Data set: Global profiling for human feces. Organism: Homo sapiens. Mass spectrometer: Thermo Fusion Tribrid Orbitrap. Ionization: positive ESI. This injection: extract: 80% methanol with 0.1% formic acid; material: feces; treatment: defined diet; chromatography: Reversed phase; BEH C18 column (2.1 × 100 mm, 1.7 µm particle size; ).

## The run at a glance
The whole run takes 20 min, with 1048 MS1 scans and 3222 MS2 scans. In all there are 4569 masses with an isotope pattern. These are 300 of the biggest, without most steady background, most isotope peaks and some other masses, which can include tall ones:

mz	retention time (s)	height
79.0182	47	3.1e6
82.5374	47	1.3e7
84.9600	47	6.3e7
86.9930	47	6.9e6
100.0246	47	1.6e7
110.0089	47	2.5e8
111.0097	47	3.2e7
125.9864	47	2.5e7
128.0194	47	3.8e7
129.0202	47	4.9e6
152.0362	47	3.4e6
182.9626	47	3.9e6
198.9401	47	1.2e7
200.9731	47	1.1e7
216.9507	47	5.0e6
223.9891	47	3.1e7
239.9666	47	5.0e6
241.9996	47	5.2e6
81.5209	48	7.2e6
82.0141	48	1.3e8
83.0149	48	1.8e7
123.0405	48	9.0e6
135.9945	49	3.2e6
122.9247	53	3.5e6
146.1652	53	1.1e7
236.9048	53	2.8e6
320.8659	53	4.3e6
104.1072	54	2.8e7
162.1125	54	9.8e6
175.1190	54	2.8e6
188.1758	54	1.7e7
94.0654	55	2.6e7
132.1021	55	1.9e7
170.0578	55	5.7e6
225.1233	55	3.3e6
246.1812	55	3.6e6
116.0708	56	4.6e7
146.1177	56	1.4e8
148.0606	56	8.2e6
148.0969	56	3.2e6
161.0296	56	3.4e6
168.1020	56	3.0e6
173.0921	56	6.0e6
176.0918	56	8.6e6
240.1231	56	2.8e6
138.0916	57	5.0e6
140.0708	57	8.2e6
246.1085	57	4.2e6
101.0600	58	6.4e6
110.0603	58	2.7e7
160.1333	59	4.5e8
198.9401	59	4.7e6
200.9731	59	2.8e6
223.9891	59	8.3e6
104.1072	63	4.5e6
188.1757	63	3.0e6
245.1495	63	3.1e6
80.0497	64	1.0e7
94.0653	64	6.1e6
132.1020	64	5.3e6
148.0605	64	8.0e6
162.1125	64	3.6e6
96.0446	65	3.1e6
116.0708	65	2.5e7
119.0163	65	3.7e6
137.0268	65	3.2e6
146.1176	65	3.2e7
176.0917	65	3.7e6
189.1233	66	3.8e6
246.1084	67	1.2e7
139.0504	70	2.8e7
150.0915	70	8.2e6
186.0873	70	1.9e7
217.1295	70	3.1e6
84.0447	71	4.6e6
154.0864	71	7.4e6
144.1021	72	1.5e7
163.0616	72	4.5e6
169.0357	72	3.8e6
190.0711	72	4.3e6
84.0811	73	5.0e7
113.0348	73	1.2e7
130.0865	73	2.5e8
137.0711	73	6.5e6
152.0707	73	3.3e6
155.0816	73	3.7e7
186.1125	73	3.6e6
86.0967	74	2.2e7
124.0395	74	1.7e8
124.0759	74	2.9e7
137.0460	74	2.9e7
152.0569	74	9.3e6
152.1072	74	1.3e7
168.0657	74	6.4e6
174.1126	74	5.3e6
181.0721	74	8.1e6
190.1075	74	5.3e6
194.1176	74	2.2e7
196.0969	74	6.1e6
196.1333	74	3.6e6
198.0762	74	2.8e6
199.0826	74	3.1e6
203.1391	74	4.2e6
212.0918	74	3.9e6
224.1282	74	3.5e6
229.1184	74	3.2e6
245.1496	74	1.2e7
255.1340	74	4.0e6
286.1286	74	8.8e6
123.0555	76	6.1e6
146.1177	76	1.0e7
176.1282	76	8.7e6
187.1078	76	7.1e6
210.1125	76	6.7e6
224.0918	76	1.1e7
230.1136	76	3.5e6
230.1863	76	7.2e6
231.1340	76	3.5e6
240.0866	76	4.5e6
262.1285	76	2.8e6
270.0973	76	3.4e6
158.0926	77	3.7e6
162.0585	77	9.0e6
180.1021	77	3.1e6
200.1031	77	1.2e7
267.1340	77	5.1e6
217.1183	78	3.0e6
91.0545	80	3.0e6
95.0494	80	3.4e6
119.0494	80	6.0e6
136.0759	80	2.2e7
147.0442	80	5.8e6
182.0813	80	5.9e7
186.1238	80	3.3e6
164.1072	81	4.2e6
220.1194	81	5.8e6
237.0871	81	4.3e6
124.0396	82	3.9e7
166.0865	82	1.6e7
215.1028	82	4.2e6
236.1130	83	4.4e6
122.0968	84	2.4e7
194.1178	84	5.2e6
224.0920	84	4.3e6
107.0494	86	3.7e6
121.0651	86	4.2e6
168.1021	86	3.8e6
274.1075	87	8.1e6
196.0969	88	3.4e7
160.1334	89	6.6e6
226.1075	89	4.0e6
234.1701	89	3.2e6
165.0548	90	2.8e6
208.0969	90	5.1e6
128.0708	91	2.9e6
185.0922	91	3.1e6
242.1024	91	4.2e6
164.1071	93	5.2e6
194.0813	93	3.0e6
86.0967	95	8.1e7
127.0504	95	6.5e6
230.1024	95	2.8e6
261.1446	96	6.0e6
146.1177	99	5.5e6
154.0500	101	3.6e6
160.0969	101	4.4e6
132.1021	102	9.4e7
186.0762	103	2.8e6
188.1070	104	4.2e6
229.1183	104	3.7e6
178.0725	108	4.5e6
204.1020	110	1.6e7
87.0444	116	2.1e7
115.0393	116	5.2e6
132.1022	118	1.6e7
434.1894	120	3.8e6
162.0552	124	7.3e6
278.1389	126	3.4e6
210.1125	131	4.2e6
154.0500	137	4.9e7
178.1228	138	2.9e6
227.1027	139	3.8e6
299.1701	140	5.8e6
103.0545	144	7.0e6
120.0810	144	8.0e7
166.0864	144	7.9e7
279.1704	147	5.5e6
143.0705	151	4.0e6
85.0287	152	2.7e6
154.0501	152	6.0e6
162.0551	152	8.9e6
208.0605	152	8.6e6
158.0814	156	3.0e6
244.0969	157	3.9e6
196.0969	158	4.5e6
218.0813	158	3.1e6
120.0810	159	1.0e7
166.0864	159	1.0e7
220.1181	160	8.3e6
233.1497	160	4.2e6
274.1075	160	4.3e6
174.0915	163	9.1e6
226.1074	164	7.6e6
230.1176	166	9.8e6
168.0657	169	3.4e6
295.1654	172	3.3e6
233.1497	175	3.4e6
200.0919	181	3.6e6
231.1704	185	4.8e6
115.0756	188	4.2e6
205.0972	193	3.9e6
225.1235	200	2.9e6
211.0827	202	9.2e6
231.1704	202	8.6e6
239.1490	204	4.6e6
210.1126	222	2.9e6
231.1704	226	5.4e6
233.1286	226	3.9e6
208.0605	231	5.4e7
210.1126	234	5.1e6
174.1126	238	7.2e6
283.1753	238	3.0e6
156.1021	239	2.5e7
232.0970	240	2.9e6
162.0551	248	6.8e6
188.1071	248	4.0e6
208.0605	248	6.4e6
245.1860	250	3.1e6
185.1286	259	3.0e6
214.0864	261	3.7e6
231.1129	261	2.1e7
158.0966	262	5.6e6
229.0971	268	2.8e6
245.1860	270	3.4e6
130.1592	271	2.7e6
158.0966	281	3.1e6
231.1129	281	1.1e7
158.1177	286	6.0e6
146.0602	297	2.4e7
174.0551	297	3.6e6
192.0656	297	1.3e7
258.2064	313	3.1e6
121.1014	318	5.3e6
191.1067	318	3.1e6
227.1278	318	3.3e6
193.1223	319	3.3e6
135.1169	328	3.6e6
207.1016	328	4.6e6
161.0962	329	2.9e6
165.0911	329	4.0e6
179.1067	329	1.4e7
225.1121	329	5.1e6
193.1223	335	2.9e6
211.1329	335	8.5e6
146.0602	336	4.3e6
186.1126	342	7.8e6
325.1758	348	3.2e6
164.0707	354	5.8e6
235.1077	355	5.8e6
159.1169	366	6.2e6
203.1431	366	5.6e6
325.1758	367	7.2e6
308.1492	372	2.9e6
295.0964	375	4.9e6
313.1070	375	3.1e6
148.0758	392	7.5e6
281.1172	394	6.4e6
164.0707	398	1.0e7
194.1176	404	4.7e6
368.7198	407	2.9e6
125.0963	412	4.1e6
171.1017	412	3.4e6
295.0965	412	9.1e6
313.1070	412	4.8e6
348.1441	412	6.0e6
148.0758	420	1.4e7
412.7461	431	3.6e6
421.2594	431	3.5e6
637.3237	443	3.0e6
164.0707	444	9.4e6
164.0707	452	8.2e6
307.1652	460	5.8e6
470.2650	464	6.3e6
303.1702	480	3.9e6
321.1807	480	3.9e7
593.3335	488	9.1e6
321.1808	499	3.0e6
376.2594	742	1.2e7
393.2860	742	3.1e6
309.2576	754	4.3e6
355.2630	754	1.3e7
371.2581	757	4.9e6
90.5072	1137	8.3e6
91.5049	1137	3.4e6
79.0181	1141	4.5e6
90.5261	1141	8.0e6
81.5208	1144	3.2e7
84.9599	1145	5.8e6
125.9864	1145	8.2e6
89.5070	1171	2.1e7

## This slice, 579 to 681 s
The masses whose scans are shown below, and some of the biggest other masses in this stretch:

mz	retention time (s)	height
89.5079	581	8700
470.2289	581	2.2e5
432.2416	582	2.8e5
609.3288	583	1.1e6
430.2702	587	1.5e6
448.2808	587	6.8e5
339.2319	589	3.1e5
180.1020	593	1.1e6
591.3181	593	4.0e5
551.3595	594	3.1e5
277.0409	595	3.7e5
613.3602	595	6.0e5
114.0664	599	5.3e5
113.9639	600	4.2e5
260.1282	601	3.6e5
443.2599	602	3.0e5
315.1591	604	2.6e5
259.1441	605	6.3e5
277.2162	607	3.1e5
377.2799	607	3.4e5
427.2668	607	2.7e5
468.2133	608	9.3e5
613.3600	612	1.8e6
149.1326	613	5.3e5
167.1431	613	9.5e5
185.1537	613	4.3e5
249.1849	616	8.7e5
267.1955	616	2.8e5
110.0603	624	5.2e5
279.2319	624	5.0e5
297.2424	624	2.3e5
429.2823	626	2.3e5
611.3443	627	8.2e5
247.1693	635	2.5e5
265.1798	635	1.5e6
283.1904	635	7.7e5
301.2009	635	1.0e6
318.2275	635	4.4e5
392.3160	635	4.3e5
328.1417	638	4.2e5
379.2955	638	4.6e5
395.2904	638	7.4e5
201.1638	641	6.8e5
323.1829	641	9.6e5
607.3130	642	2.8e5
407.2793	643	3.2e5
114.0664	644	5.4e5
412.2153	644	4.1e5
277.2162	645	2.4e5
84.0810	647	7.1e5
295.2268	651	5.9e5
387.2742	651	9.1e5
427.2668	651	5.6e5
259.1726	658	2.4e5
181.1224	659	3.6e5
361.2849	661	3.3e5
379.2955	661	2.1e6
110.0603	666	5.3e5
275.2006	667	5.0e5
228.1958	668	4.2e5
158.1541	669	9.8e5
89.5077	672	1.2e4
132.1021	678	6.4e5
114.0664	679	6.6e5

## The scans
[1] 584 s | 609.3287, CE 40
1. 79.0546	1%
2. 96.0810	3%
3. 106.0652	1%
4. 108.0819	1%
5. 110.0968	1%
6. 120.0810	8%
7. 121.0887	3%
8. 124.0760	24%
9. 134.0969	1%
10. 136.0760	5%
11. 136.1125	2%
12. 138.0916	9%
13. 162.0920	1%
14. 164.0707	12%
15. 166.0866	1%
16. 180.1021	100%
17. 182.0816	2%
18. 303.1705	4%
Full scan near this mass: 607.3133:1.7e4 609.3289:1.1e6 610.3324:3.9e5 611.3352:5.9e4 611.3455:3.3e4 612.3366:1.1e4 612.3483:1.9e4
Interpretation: Ion formula C33H45N4O7+; adduct and structure open. This scan alone may not settle the call. Confidence 0.93.
Assigned peaks:
  m/z 120.0810 C8H10N+
  m/z 124.0760 C7H10NO+
  m/z 136.0760 C8H10NO+
  m/z 138.0916 C8H12NO+
  m/z 164.0707 C9H10NO2+
  m/z 180.1021 C10H14NO2+

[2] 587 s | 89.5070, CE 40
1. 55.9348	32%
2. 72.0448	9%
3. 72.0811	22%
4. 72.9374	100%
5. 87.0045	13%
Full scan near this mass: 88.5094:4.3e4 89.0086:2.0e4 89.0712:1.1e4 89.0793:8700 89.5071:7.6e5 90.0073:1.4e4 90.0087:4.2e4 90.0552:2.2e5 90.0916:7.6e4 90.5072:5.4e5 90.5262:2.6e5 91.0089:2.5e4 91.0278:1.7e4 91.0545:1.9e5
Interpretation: No annotation.

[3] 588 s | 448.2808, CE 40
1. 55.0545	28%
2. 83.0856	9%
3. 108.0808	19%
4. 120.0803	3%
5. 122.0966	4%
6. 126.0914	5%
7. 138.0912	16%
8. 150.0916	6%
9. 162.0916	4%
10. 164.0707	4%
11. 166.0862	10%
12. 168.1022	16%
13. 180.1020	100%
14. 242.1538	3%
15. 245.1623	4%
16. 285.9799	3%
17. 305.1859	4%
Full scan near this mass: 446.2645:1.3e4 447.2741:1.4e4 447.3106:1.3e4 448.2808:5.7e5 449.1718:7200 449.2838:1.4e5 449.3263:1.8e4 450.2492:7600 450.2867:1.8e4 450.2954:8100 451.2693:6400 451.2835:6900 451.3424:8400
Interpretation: Ion formula probably C24H38N3O5+. Confidence 0.61.
Assigned peaks:
  m/z 55.0545 C4H7+
  m/z 83.0856 C6H11+
  m/z 108.0808 C7H10N+
  m/z 122.0966 C8H12N+
  m/z 126.0914 C7H12NO+
  m/z 138.0912 C8H12NO+
  m/z 150.0916 C9H12NO+
  m/z 166.0862 C9H12NO2+
  m/z 168.1022 C9H14NO2+
  m/z 180.1020 C10H14NO2+

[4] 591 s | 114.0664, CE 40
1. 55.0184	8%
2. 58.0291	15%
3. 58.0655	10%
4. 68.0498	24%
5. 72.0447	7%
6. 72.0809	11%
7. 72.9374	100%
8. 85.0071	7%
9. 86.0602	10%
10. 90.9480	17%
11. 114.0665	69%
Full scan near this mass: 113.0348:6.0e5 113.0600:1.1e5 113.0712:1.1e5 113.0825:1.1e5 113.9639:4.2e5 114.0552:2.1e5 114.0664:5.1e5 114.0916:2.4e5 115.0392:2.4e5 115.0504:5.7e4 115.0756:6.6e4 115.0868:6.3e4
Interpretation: Ion formula probably C4H8N3O+. The spectrum may be mixed.

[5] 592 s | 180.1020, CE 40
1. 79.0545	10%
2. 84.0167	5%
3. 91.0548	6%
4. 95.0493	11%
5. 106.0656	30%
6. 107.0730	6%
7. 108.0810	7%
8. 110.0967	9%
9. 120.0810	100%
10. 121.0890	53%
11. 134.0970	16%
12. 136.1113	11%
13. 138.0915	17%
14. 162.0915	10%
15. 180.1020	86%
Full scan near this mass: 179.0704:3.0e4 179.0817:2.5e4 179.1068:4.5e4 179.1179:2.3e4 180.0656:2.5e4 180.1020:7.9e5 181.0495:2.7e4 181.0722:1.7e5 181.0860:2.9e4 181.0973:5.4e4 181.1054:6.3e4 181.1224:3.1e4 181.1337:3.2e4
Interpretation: Ion formula C10H14NO2+; adduct and structure open. Confidence 1.00.
Assigned peaks:
  m/z 79.0545 C6H7+
  m/z 91.0548 C7H7+
  m/z 95.0493 C6H7O+
  m/z 106.0656 C7H8N+
  m/z 108.0810 C7H10N+
  m/z 110.0967 C7H12N+
  m/z 120.0810 C8H10N+
  m/z 121.0890 C8H11N+•
  m/z 134.0970 C9H12N+
  m/z 138.0915 C8H12NO+
  m/z 162.0915 C10H12NO+
  m/z 180.1020 C10H14NO2+ precursor

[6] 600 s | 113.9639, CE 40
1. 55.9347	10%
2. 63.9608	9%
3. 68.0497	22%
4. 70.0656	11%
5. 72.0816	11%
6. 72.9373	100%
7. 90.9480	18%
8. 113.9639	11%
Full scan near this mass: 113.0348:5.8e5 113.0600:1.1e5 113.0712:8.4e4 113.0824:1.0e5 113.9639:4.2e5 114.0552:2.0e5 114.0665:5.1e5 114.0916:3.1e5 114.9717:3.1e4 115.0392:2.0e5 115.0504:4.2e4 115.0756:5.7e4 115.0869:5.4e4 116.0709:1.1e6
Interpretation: No annotation. The spectrum may be mixed.

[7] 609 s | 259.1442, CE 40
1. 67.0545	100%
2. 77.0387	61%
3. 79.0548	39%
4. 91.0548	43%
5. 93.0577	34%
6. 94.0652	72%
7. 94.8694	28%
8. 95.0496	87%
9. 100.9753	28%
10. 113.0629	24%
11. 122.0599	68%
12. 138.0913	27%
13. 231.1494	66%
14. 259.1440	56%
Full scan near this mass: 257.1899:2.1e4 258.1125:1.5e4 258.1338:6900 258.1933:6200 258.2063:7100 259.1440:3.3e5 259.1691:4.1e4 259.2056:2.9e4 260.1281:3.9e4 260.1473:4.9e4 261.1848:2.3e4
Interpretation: Ion formula probably C15H19N2O2+. Confidence 0.66.
Assigned peaks:
  m/z 67.0545 C5H7+
  m/z 77.0387 C6H5+
  m/z 79.0548 C6H7+
  m/z 91.0548 C7H7+
  m/z 93.0577 C6H7N+•
  m/z 94.0652 C6H8N+
  m/z 95.0496 C6H7O+
  m/z 122.0599 C7H8NO+
  m/z 138.0913 C8H12NO+
  m/z 231.1494 C14H19N2O+
  m/z 259.1440 C15H19N2O2+ precursor

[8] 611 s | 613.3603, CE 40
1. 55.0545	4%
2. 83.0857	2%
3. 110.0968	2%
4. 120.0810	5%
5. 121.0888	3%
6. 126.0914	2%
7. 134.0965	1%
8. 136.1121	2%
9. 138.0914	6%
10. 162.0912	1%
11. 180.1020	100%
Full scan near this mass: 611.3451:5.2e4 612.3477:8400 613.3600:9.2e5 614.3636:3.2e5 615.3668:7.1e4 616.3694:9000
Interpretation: Ion formula probably C33H49N4O7+. This scan alone may not settle the call. Confidence 0.69.
Assigned peaks:
  m/z 120.0810 C8H10N+
  m/z 138.0914 C8H12NO+
  m/z 180.1020 C10H14NO2+

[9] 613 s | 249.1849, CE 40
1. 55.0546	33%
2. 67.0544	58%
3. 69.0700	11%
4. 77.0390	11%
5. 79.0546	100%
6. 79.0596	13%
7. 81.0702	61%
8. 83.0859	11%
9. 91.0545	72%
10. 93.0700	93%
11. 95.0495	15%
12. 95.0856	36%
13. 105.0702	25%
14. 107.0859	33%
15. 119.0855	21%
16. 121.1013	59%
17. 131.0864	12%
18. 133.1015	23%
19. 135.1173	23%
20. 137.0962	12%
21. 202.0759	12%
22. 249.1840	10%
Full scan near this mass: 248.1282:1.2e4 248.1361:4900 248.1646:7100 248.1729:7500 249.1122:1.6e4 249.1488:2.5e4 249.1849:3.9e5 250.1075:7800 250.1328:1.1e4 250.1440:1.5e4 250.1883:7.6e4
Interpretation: Ion formula C16H25O2+; adduct and structure open. Confidence 0.99.
Assigned peaks:
  m/z 55.0546 C4H7+
  m/z 67.0544 C5H7+
  m/z 69.0700 C5H9+
  m/z 77.0390 C6H5+
  m/z 79.0546 C6H7+
  m/z 81.0702 C6H9+
  m/z 83.0859 C6H11+
  m/z 91.0545 C7H7+
  m/z 93.0700 C7H9+
  m/z 95.0495 C6H7O+
  m/z 95.0856 C7H11+
  m/z 105.0702 C8H9+
  m/z 107.0859 C8H11+
  m/z 119.0855 C9H11+
  m/z 121.1013 C9H13+
  m/z 131.0864 C10H11+
  m/z 133.1015 C10H13+
  m/z 135.1173 C10H15+
  m/z 137.0962 C9H13O+
  m/z 249.1840 C16H25O2+ precursor

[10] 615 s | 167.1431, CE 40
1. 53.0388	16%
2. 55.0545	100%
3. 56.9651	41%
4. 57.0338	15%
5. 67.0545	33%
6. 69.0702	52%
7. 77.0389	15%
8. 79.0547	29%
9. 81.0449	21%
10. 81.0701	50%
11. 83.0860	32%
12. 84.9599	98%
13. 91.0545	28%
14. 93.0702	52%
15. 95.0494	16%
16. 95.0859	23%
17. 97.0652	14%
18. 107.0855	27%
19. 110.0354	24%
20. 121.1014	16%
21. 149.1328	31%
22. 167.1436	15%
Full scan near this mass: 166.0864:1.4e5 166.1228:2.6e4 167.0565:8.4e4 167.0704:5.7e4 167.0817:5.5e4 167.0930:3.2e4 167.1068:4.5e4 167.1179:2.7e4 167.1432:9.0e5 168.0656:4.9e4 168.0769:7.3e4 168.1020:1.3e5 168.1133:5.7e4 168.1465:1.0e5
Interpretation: Ion formula C11H19O+; adduct and structure open. Confidence 1.00.
Assigned peaks:
  m/z 53.0388 C4H5+
  m/z 55.0545 C4H7+
  m/z 57.0338 C3H5O+
  m/z 67.0545 C5H7+
  m/z 69.0702 C5H9+
  m/z 77.0389 C6H5+
  m/z 79.0547 C6H7+
  m/z 81.0701 C6H9+
  m/z 83.0860 C6H11+
  m/z 91.0545 C7H7+
  m/z 93.0702 C7H9+
  m/z 95.0494 C6H7O+
  m/z 95.0859 C7H11+
  m/z 97.0652 C6H9O+
  m/z 107.0855 C8H11+
  m/z 121.1014 C9H13+
  m/z 149.1328 C11H17+
  m/z 167.1436 C11H19O+ precursor

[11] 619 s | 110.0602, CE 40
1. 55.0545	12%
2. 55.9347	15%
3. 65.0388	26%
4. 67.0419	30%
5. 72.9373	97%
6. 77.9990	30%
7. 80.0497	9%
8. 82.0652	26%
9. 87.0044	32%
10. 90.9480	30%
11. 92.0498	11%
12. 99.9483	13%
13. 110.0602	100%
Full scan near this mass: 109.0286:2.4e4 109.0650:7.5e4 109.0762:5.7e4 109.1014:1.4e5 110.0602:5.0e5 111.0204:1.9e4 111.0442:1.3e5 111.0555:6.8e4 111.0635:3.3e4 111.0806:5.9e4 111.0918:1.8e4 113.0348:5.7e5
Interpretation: Ion formula probably C6H8NO+. Some main peaks are unassigned, so the spectrum may be mixed.

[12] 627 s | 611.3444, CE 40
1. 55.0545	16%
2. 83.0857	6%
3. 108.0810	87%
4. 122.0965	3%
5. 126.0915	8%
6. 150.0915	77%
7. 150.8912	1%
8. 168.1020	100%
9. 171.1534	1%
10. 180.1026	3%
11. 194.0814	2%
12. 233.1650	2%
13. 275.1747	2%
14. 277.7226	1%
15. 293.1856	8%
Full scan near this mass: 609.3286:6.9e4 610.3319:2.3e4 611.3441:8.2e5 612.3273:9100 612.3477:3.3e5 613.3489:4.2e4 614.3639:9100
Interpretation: Ion formula probably C33H47N4O7+. Confidence 0.85.
Assigned peaks:
  m/z 55.0545 C4H7+
  m/z 83.0857 C6H11+
  m/z 108.0810 C7H10N+
  m/z 126.0915 C7H12NO+
  m/z 150.0915 C9H12NO+
  m/z 168.1020 C9H14NO2+
  m/z 293.1856 C16H25N2O3+

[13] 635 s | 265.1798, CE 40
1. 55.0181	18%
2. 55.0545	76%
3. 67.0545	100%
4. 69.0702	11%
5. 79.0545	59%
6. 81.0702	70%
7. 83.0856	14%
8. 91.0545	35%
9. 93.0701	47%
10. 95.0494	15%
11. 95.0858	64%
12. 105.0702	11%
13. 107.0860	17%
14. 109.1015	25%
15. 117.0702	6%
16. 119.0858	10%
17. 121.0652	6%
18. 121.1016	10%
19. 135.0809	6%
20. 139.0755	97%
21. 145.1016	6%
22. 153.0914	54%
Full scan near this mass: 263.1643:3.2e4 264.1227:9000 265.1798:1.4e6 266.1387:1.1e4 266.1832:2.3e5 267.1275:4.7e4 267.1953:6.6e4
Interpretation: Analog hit: FA 18:3;O2 | [M+H-H2O]+ | delta -28.0313 | -C2H4. (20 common, 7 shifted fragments) That gives C16H25O3+. The scaffold is a hypothesis.
Assigned peaks:
  m/z 55.0181 C3H3O+
  m/z 55.0545 C4H7+
  m/z 67.0545 C5H7+
  m/z 69.0702 C5H9+
  m/z 79.0545 C6H7+
  m/z 81.0702 C6H9+
  m/z 83.0856 C6H11+
  m/z 91.0545 C7H7+
  m/z 93.0701 C7H9+
  m/z 95.0494 C6H7O+
  m/z 95.0858 C7H11+
  m/z 105.0702 C8H9+
  m/z 107.0860 C8H11+
  m/z 117.0702 C9H9+
  m/z 119.0858 C9H11+
  m/z 121.0652 C8H9O+
  m/z 121.1016 C9H13+
  m/z 135.0809 C9H11O+
  m/z 145.1016 C11H13+

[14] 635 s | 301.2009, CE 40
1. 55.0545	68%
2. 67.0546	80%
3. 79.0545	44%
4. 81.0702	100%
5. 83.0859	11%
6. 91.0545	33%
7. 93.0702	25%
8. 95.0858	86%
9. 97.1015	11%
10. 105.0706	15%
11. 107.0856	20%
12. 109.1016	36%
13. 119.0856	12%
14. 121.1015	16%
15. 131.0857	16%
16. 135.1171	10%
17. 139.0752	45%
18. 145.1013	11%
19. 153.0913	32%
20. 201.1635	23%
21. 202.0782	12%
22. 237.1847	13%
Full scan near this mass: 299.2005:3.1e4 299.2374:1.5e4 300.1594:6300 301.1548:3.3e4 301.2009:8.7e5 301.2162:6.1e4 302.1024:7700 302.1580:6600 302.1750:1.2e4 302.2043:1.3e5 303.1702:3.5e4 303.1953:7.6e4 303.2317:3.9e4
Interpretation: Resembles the [M+H]+ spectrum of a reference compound (O=C(O)CCCCCCCCCCC(=O)CCCCC(=O)O, m/z 315.2166); the precursor differs by -CH2. 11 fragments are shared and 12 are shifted. That gives C16H28O5 ([M+H]+). Treat the relationship as a lead only.
Assigned peaks:
  m/z 55.0545 C4H7+
  m/z 67.0546 C5H7+
  m/z 79.0545 C6H7+
  m/z 81.0702 C6H9+
  m/z 83.0859 C6H11+
  m/z 91.0545 C7H7+
  m/z 93.0702 C7H9+
  m/z 95.0858 C7H11+
  m/z 97.1015 C7H13+
  m/z 105.0706 C8H9+
  m/z 107.0856 C8H11+
  m/z 109.1016 C8H13+
  m/z 119.0856 C9H11+
  m/z 121.1015 C9H13+
  m/z 131.0857 C10H11+
  m/z 135.1171 C10H15+
  m/z 145.1013 C11H13+
  m/z 201.1635 C15H21+
  m/z 237.1847 C15H25O2+

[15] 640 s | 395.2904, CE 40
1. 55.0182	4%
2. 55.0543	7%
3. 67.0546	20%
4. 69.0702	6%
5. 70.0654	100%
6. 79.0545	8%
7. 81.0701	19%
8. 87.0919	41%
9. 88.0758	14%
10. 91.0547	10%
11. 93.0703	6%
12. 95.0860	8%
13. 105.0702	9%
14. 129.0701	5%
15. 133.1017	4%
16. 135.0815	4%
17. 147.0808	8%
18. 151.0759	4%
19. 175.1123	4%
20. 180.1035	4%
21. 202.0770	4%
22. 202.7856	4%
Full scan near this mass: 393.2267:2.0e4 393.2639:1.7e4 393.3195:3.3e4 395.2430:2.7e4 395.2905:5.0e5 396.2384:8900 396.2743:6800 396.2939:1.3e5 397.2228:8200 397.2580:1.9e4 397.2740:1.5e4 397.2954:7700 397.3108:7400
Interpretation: Ion formula probably C22H39N2O4+. Confidence 0.69.
Assigned peaks:
  m/z 55.0543 C4H7+
  m/z 67.0546 C5H7+
  m/z 69.0702 C5H9+
  m/z 70.0654 C4H8N+
  m/z 79.0545 C6H7+
  m/z 81.0701 C6H9+
  m/z 87.0919 C4H11N2+
  m/z 88.0758 C4H10NO+
  m/z 91.0547 C7H7+
  m/z 93.0703 C7H9+
  m/z 95.0860 C7H11+
  m/z 105.0702 C8H9+
  m/z 129.0701 C10H9+
  m/z 133.1017 C10H13+
  m/z 147.0808 C10H11O+
  m/z 175.1123 C12H15O+

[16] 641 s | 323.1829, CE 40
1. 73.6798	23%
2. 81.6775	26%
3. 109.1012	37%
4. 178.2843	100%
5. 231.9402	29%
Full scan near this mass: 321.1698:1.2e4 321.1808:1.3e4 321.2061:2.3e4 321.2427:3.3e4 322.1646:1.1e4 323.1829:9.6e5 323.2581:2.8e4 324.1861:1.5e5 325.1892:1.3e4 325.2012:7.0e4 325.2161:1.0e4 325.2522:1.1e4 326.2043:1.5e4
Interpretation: Ion formula probably C16H28NaO5+. Another ion of the same compound would help confirm this. Some main peaks are unassigned, so the spectrum may be mixed.

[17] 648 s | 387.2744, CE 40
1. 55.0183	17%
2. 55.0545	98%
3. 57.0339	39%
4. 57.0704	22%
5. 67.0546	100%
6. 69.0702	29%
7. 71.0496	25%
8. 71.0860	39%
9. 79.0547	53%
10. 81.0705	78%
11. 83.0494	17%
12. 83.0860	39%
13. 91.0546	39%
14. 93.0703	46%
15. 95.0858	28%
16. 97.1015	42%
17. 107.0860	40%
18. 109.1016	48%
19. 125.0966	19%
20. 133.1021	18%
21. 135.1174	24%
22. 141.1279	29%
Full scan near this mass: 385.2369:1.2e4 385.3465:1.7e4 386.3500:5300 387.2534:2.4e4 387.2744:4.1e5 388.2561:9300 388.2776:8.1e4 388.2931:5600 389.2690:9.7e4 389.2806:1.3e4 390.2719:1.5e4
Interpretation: Likely formula C21H38O6 ([M+H]+, ion C21H39O6+). Confidence 0.86.
Assigned peaks:
  m/z 55.0183 C3H3O+
  m/z 55.0545 C4H7+
  m/z 57.0339 C3H5O+
  m/z 57.0704 C4H9+
  m/z 67.0546 C5H7+
  m/z 69.0702 C5H9+
  m/z 71.0496 C4H7O+
  m/z 71.0860 C5H11+
  m/z 79.0547 C6H7+
  m/z 81.0705 C6H9+
  m/z 83.0494 C5H7O+
  m/z 83.0860 C6H11+
  m/z 91.0546 C7H7+
  m/z 93.0703 C7H9+
  m/z 95.0858 C7H11+
  m/z 97.1015 C7H13+
  m/z 107.0860 C8H11+
  m/z 109.1016 C8H13+
  m/z 125.0966 C8H13O+
  m/z 133.1021 C10H13+
  m/z 135.1174 C10H15+
  m/z 141.1279 C9H17O+

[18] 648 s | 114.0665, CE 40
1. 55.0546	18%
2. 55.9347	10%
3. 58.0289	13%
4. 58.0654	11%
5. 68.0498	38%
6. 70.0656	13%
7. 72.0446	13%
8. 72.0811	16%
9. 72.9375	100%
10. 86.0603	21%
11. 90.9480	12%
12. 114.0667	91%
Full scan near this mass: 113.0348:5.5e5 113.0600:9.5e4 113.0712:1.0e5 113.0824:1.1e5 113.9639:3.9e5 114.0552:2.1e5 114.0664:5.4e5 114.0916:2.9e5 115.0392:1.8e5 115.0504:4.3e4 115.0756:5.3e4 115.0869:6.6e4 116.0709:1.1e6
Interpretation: Ion formula probably C4H8N3O+. The spectrum may be mixed.

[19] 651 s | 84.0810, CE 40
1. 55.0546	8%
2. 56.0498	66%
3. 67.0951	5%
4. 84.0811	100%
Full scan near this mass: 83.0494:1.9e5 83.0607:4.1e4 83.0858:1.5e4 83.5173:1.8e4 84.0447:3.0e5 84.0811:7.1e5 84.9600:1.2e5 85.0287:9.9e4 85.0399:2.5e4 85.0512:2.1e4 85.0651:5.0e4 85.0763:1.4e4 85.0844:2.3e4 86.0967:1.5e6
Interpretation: Likely formula C5H9N ([M+H]+, ion C5H10N+). Confidence 0.80.
Assigned peaks:
  m/z 55.0546 C4H7+
  m/z 56.0498 C3H6N+
  m/z 84.0811 C5H10N+ precursor
Structure candidates for C5H9N [M+H]+, most likely first:
  Pentanenitrile, CCCCC#N (19%)
  2-methyl-1-azabicyclo[1.1.1]pentane, CC1C2CN1C2 (14%)
  2-Methylbutyronitrile, CCC(C)C#N (7%)
  not listed (60%)

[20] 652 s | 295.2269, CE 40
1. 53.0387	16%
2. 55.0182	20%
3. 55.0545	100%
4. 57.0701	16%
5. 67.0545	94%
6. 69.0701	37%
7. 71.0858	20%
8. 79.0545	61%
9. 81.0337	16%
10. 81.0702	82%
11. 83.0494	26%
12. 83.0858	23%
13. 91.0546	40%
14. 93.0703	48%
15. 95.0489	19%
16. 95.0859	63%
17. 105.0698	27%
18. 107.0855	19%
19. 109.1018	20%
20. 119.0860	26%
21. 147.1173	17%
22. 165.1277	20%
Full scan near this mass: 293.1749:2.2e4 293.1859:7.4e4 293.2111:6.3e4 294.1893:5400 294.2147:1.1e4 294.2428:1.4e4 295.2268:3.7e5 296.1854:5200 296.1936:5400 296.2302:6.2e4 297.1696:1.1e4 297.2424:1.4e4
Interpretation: Likely formula C18H30O3 ([M+H]+, ion C18H31O3+). Confidence 0.73.
Assigned peaks:
  m/z 53.0387 C4H5+
  m/z 55.0182 C3H3O+
  m/z 55.0545 C4H7+
  m/z 57.0701 C4H9+
  m/z 67.0545 C5H7+
  m/z 69.0701 C5H9+
  m/z 71.0858 C5H11+
  m/z 79.0545 C6H7+
  m/z 81.0337 C5H5O+
  m/z 81.0702 C6H9+
  m/z 83.0494 C5H7O+
  m/z 83.0858 C6H11+
  m/z 91.0546 C7H7+
  m/z 93.0703 C7H9+
  m/z 95.0489 C6H7O+
  m/z 95.0859 C7H11+
  m/z 105.0698 C8H9+
  m/z 107.0855 C8H11+
  m/z 109.1018 C8H13+
  m/z 119.0860 C9H11+
  m/z 147.1173 C11H15+
  m/z 165.1277 C11H17O+

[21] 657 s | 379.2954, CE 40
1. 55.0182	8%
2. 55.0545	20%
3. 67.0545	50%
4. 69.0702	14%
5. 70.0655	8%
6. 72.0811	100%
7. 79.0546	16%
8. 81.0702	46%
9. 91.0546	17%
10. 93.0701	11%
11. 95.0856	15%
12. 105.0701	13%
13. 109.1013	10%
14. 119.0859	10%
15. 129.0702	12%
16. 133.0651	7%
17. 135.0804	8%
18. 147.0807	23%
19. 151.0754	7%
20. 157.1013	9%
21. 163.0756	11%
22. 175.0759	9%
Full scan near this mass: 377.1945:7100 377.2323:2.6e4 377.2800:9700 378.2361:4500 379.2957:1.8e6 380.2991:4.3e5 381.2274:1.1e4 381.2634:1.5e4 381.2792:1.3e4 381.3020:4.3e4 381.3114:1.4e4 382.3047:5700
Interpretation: Ion formula probably C22H39N2O3+. Confidence 0.78.
Assigned peaks:
  m/z 55.0182 C3H3O+
  m/z 55.0545 C4H7+
  m/z 67.0545 C5H7+
  m/z 69.0702 C5H9+
  m/z 70.0655 C4H8N+
  m/z 72.0811 C4H10N+
  m/z 79.0546 C6H7+
  m/z 81.0702 C6H9+
  m/z 91.0546 C7H7+
  m/z 93.0701 C7H9+
  m/z 95.0856 C7H11+
  m/z 105.0701 C8H9+
  m/z 109.1013 C8H13+
  m/z 119.0859 C9H11+
  m/z 129.0702 C10H9+
  m/z 133.0651 C9H9O+
  m/z 135.0804 C9H11O+
  m/z 147.0807 C10H11O+
  m/z 151.0754 C9H11O2+
  m/z 157.1013 C12H13+
  m/z 163.0756 C10H11O2+
  m/z 175.0759 C11H11O2+

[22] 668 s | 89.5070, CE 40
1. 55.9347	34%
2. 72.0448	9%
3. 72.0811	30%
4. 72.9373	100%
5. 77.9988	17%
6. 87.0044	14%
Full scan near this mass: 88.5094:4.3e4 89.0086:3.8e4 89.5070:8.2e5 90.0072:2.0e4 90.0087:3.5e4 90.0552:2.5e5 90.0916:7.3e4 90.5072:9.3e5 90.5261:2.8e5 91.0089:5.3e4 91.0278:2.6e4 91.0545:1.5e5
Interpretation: No confident match or formula.

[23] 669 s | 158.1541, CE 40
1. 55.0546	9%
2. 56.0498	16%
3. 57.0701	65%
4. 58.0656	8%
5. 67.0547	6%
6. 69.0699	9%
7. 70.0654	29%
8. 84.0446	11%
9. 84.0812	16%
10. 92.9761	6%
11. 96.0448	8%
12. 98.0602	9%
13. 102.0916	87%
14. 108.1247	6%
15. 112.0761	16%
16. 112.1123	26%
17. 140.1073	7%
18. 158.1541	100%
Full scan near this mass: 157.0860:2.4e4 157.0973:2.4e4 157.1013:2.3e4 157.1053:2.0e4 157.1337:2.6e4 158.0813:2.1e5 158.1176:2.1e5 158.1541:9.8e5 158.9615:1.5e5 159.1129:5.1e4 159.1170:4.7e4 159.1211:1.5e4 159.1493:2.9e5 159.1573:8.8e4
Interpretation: Likely formula C9H19NO ([M+H]+, ion C9H20NO+). Confidence 0.96.
Assigned peaks:
  m/z 55.0546 C4H7+
  m/z 56.0498 C3H6N+
  m/z 57.0701 C4H9+
  m/z 58.0656 C3H8N+
  m/z 67.0547 C5H7+
  m/z 69.0699 C5H9+
  m/z 70.0654 C4H8N+
  m/z 84.0812 C5H10N+
  m/z 102.0916 C5H12NO+
  m/z 112.1123 C7H14N+
  m/z 158.1541 C9H20NO+ precursor
Structure candidates for C9H19NO [M+H]+, most likely first:
  N,N-dibutylformamide, CCCCN(C=O)CCCC (12%)
  N-(2-methylpropyl)pentanamide, CCCCC(=O)NCC(C)C (4%)
  not listed (84%)

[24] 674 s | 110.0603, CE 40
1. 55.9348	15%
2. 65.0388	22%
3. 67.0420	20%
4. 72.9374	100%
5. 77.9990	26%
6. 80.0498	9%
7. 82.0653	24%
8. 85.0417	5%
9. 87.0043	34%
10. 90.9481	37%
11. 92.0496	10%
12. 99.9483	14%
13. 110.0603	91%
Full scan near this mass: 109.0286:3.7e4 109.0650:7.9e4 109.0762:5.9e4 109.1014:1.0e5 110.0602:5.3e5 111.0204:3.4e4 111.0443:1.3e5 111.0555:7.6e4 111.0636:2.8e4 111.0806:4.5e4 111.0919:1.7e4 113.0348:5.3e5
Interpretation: Ion formula probably C6H8NO+. Some main peaks are unassigned, so the spectrum may be mixed.

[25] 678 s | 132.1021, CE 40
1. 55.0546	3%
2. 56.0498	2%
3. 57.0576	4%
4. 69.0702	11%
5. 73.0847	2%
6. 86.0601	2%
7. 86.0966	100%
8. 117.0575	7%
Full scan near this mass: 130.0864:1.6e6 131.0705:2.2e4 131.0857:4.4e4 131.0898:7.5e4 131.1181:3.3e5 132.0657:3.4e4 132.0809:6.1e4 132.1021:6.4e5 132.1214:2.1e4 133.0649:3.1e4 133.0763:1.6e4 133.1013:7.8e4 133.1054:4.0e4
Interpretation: [M+H]+ of C6H13NO2; a weak lead is Isoleucine, CCC(C)C(N)C(=O)O or something close to it. Confidence 0.52.
Assigned peaks:
  m/z 69.0702 C5H9+
  m/z 86.0966 C5H12N+
Structure candidates for C6H13NO2 [M+H]+, most likely first:
  Isoleucine, CCC(C)C(N)C(=O)O (26%)
  Leucine, CC(C)CC(N)C(=O)O (9%)
  Norleucine, CCCCC(N)C(=O)O (3%)
  not listed (62%)

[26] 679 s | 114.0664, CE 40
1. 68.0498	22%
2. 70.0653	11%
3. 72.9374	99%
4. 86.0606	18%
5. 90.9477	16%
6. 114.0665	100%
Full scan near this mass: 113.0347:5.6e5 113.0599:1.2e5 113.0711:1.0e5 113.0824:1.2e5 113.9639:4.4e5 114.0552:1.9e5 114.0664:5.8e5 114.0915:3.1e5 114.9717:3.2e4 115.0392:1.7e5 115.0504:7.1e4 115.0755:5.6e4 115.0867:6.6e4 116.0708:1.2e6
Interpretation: Ion formula probably C4H8N3O+. The spectrum may be mixed.

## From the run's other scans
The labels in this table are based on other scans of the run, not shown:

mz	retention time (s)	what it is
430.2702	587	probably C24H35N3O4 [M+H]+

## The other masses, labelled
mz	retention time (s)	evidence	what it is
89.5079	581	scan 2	unknown
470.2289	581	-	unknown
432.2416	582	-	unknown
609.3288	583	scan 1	probably C33H45N4O7+
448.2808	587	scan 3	tentatively C24H38N3O5+
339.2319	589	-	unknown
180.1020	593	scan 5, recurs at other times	C10H14NO2+ (perhaps background, or a peak's tail)
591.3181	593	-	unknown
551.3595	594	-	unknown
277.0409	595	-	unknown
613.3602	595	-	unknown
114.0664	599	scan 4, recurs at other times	tentatively C4H8N3O+ (the spectrum may be mixed) (perhaps background, or a peak's tail)
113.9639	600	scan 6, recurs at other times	unknown (perhaps background, or a peak's tail)
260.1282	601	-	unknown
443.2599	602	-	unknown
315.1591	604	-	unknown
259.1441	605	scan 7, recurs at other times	tentatively C15H19N2O2+ (perhaps background, or a peak's tail)
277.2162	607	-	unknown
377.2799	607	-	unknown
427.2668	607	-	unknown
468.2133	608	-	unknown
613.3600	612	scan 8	tentatively C33H49N4O7+
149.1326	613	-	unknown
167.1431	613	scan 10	C11H19O+
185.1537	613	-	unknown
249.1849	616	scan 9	C16H25O2+
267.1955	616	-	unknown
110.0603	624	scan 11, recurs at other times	tentatively C6H8NO+ (the spectrum may be mixed) (perhaps background, or a peak's tail)
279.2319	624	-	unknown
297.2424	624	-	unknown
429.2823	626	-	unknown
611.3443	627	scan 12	tentatively C33H47N4O7+
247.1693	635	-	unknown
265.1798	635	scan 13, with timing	probably [M+H-2H2O]+ of the molecule that gives 301.2009 (C16H28O5)
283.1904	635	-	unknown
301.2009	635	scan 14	probably C16H28O5 [M+H]+
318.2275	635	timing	probably [M+NH4]+ of the molecule that gives 301.2009 (C16H28O5)
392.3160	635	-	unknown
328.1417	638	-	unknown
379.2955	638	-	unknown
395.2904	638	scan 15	tentatively C22H39N2O4+
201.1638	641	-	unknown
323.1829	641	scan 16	tentatively C16H28NaO5+ (the spectrum may be mixed)
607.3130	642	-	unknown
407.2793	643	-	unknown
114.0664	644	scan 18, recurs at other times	tentatively C4H8N3O+ (the spectrum may be mixed) (perhaps background, or a peak's tail)
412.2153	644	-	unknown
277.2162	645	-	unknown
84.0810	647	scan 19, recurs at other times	probably C5H9N [M+H]+ (perhaps background, or a peak's tail)
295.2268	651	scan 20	probably C18H30O3 [M+H]+
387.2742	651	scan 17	probably C21H38O6 [M+H]+
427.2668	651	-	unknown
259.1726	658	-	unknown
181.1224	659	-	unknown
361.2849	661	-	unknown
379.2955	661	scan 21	tentatively C22H39N2O3+
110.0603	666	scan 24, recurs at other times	tentatively C6H8NO+ (the spectrum may be mixed) (perhaps background, or a peak's tail)
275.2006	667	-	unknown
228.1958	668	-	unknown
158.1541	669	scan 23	probably C9H19NO [M+H]+
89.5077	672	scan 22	unknown
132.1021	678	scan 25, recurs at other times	tentatively Isoleucine or an isomer, C6H13NO2 [M+H]+ (perhaps background, or a peak's tail)
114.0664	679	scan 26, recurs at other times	tentatively C4H8N3O+ (the spectrum may be mixed) (perhaps background, or a peak's tail)

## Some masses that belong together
- At 635 s, 3 masses probably come from one molecule, C16H28O5: 301.2009 [M+H]+, 318.2275 [M+NH4]+ and 265.1798 [M+H-2H2O]+.